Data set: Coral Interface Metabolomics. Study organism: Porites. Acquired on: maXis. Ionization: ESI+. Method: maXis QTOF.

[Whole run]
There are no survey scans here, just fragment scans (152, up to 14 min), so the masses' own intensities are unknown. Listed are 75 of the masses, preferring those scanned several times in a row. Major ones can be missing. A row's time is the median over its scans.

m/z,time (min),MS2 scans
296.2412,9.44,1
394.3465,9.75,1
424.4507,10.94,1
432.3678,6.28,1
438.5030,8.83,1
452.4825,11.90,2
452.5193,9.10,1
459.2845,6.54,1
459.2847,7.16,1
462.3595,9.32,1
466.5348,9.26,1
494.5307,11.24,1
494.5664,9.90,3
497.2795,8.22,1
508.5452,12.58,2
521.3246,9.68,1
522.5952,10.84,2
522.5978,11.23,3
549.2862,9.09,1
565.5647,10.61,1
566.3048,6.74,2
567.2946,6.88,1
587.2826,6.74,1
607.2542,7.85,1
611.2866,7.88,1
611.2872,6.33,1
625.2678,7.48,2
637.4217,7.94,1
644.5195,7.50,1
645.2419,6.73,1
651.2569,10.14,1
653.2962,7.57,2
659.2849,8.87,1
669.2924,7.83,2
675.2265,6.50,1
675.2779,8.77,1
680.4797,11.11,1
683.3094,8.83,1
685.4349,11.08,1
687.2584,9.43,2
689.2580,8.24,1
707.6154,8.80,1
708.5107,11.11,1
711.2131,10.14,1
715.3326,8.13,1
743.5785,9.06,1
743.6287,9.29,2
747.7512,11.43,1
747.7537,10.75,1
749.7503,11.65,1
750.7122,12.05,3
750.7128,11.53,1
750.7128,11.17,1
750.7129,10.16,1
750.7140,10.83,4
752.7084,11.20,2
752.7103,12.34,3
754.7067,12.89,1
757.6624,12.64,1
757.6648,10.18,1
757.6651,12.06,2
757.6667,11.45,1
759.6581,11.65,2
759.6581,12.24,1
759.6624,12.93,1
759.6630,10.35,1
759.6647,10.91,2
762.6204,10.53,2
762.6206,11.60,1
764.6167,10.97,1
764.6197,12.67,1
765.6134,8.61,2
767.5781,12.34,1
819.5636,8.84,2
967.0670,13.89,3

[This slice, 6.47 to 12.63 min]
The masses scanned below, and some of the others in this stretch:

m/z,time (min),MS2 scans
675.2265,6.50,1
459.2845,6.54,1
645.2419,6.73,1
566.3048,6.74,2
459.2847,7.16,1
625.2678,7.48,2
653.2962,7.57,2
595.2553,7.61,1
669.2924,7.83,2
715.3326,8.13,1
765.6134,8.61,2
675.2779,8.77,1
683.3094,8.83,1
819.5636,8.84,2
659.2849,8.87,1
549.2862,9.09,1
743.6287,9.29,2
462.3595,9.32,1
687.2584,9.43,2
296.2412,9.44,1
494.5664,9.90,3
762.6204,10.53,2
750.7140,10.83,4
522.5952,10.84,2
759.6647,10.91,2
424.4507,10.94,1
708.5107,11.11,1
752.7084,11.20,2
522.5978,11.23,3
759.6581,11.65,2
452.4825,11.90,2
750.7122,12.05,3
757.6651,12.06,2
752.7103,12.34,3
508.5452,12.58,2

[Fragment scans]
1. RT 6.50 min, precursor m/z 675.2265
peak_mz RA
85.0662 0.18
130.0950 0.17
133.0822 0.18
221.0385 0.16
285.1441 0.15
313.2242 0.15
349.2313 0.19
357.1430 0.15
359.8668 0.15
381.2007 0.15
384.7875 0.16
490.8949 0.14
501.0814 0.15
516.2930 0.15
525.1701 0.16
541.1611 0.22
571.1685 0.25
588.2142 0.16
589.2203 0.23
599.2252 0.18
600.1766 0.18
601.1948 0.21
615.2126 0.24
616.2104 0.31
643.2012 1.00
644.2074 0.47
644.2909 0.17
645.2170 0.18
Precursor loses CH2O to 645.2170, CH4O to 643.2012.

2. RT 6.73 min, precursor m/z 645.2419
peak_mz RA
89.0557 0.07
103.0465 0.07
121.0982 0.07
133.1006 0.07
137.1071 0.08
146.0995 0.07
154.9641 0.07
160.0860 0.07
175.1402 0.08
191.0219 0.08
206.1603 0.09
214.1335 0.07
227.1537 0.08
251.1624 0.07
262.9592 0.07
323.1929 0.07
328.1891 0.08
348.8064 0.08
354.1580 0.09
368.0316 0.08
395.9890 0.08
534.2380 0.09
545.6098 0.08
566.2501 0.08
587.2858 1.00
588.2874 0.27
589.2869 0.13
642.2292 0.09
Low-mass fragments fit 137.1071 C8H13N2+, 133.1006 C10H13+.

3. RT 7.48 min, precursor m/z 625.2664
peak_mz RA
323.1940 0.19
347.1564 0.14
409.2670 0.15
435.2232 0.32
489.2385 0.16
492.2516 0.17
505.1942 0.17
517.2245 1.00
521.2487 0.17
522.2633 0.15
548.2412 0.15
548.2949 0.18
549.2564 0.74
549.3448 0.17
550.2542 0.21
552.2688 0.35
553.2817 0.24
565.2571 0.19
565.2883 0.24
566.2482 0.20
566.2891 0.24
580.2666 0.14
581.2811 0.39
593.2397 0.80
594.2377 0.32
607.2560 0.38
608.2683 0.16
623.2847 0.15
Precursor loses H2O to 607.2560, CH4O to 593.2397.

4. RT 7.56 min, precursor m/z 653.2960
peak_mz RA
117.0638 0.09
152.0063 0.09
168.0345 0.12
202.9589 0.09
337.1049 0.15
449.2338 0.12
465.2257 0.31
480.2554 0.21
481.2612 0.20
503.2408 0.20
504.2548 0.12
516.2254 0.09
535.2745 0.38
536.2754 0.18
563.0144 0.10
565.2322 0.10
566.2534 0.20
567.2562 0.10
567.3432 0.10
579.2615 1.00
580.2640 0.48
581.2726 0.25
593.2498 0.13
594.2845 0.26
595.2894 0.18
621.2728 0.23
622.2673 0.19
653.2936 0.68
Best ion formula, uncertain: C37H41N4O7+. Likely class: Tetrapyrroles and derivatives.
Fragment ions: 653.2936 C37H41N4O7+ (precursor) | 621.2728 C36H37N4O6+ loss of CH4O | 595.2894 C35H39N4O5+ loss of C2H2O2 | 593.2498 C35H35N3O6+• | 579.2615 C34H35N4O5+ loss of C3H6O2 | 566.2534 C35H36NO6+ loss of C2H5N3O | 565.2322 C34H33N2O6+ loss of C3H8N2O | 535.2745 C35H37NO4+• | 504.2548 C34H34NO3+ | 503.2408 C31H35O6+ | 337.1049 C18H15N3O4+•
Ranked candidates for C37H40N4O7 [M+H]+: C=Cc1c2[nH]c(c1C)C=C1N=C(C(=C(O)C(=O)OC)C3=NC(=CC4=NC(=C2)C(C)=C4CC)C(C)=C3C(=O)OC)C(CCC(=O)OC)C1C: 0.19 | other: 0.81

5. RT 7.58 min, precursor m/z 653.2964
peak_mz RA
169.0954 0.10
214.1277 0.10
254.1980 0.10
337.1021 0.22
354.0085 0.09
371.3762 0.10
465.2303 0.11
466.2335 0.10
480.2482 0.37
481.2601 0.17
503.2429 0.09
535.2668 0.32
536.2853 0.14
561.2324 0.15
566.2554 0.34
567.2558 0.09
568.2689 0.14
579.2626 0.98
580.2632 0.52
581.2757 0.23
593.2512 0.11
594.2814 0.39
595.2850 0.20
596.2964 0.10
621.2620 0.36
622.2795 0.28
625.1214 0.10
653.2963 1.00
Best ion formula, uncertain: C37H41N4O7+. Likely class: Tetrapyrroles and derivatives.
Fragment ions: 653.2963 C37H41N4O7+ (precursor) | 622.2795 C36H38N4O6+• | 596.2964 C35H40N4O5+• | 594.2814 C35H38N4O5+• | 581.2757 C34H37N4O5+ loss of C3H4O2 | 579.2626 C34H35N4O5+ loss of C3H6O2 | 568.2689 C35H38NO6+ loss of C2H3N3O | 566.2554 C35H36NO6+ loss of C2H5N3O | 561.2324 C30H33N4O7+ loss of C7H8 | 480.2482 C27H34N3O5+ | 466.2335 C26H32N3O5+
Ranked candidates for C37H40N4O7 [M+H]+: C=Cc1c2[nH]c(c1C)C=C1N=C(C(=C(O)C(=O)OC)C3=NC(=CC4=NC(=C2)C(C)=C4CC)C(C)=C3C(=O)OC)C(CCC(=O)OC)C1C: 0.19 | C=Cc1c(C)c2cc3nc(c4c5nc(cc6[nH]c(cc1[nH]2)c(C)c6CC)C(C)=C5C(=O)OC4(OC)C(=O)OC)C(CCC(=O)OC)C3C: 0.04 | other: 0.77

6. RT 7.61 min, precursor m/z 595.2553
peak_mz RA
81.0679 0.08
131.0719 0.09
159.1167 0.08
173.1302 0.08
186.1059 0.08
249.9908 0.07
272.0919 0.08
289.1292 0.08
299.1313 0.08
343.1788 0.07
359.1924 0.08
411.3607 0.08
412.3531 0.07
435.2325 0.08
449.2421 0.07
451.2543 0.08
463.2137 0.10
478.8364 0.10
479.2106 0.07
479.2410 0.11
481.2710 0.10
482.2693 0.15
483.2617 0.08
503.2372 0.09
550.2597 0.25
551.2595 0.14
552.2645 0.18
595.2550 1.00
Precursor loses C5H8O4 to 463.2137. Low-mass fragments fit 159.1167 C12H15+.

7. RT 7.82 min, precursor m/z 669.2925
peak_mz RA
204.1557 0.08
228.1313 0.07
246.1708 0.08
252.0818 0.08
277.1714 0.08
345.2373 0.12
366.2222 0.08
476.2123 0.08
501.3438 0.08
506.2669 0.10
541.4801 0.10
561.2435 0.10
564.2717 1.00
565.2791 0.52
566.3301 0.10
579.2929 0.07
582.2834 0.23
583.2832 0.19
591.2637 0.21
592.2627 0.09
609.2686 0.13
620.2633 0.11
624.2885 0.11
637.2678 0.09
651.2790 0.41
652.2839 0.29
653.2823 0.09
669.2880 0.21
Likely formula C37H40N4O8 ([M+H]+, ion C37H41N4O8+). Likely class: Tetrapyrroles and derivatives.
Fragment ions: 669.2880 C37H41N4O8+ (precursor) | 651.2790 C37H39N4O7+ loss of H2O | 637.2678 C36H37N4O7+ loss of CH4O | 620.2633 C36H36N4O6+• | 609.2686 C35H37N4O6+ loss of C2H4O2 | 592.2627 C32H38N3O8+ loss of C5H3N | 583.2832 C35H39N2O6+ loss of C2H2N2O2 | 476.2123 C34H26N3+ | 277.1714 C19H21N2+ | 246.1708 C12H24NO4+
Ranked candidates for C37H40N4O8 [M+H]+: C=Cc1c(C)c2cc3nc(c4c5nc(cc6[nH]c(cc1[nH]2)c(C)c6CC)C(C)=C5C(=O)OC4(O)C(=O)OC)C(CCC(=O)OCCO)C3C: 0.09 | C=Cc1c(C)c2cc3nc(c(C(=O)C(=O)OC)c4[nH]c(cc5nc(cc1[nH]2)C(CO)=C5CC)c(C)c4C(=O)OC)C(CCC(=O)OC)C3C (in silico): 0.08 | other: 0.83

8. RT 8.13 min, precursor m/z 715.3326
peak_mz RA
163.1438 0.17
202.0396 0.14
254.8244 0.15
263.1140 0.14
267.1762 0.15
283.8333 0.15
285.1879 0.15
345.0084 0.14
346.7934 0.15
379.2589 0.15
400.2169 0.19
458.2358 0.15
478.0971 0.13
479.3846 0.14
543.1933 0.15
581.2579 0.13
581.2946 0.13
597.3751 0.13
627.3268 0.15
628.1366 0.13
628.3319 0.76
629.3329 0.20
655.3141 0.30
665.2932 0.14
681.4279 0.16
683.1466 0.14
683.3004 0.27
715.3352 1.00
Precursor loses C2H4O2 to 655.3141. Low-mass fragments fit 163.1438 C7H19N2O2+.

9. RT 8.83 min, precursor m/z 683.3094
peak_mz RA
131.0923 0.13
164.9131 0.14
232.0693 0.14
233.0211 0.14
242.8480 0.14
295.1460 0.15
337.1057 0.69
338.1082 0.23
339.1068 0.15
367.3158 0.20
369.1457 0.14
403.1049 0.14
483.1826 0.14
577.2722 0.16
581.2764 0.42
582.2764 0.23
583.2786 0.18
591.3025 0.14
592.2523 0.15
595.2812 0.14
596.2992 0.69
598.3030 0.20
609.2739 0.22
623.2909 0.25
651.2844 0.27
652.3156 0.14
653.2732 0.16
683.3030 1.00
Precursor loses CH4O to 651.2844, C2H4O2 to 623.2909.

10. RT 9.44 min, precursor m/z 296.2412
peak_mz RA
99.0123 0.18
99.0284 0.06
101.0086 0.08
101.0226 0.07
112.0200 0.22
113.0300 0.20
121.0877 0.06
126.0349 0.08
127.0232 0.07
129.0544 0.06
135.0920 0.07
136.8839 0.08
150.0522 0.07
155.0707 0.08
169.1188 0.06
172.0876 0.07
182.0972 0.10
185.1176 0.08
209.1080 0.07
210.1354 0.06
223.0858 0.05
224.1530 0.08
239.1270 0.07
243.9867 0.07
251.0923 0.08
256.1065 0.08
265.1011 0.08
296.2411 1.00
Unassigned.

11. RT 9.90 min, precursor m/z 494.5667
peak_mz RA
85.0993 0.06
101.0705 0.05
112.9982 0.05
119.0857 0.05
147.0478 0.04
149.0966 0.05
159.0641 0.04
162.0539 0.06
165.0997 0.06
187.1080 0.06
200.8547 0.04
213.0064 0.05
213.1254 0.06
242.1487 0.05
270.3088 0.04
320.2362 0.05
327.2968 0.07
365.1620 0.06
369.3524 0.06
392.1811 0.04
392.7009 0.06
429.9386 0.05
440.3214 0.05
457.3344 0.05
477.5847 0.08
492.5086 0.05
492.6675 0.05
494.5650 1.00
Best ion formula, uncertain: C34H72N+. This scan alone may not settle the call.

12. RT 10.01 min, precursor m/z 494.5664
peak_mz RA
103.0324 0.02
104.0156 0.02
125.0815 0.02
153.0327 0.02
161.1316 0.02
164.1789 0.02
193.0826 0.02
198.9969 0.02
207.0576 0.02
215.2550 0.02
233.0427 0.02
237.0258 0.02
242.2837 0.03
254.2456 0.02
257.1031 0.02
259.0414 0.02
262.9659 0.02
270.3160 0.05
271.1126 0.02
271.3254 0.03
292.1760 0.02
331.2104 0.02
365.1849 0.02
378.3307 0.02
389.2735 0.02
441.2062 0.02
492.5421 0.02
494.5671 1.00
Best ion formula, uncertain: C34H72N+.

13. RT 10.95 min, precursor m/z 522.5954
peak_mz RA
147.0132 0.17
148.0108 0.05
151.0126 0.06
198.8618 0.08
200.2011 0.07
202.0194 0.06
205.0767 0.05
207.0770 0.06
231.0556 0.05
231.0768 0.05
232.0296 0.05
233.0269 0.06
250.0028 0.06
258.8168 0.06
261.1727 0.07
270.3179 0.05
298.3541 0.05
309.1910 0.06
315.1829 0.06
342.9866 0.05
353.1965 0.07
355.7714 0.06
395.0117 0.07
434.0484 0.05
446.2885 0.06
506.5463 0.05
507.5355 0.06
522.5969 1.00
Best ion formula, uncertain: C36H76N+.

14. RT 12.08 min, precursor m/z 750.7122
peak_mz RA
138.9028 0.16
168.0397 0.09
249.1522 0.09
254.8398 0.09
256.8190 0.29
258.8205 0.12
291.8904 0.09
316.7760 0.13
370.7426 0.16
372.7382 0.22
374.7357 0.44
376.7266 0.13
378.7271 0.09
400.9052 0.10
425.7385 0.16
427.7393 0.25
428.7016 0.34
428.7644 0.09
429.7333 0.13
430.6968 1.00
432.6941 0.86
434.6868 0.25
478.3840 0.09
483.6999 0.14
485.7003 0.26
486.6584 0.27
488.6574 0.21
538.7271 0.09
Best ion formula, uncertain: C51H92NO2+. Some main peaks are unassigned, so the spectrum may be mixed.

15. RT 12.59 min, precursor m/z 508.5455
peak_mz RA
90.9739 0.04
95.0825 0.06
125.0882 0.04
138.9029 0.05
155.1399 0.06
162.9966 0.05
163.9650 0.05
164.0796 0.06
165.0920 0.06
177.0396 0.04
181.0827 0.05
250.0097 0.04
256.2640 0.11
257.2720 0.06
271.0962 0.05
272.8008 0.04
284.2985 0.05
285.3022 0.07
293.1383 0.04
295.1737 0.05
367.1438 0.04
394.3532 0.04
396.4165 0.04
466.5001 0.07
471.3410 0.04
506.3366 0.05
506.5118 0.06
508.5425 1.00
Best ion formula, uncertain: C34H70NO+.

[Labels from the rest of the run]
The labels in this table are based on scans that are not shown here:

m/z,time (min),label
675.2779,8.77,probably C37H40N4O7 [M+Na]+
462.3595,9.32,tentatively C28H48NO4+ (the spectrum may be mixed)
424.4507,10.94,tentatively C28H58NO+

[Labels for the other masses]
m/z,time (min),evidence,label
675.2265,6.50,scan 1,not assigned
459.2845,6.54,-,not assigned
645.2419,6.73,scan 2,not assigned
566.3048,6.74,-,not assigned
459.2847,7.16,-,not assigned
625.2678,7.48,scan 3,not assigned
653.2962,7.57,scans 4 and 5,tentatively C37H41N4O7+
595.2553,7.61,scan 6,not assigned
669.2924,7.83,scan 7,probably C37H40N4O8 [M+H]+
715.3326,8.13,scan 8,not assigned
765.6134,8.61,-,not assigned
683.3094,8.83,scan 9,not assigned
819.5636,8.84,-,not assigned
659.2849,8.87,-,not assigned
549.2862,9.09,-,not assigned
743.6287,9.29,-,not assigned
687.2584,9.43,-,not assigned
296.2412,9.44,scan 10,not assigned
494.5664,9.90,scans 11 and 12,tentatively C34H72N+
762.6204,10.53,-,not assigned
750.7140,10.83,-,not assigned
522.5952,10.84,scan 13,tentatively C36H76N+
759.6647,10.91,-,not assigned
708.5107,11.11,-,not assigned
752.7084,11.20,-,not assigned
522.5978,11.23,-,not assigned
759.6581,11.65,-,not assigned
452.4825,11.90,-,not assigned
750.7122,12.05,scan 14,tentatively C51H92NO2+ (the spectrum may be mixed)
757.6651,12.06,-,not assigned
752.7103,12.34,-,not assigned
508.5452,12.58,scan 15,tentatively C34H70NO+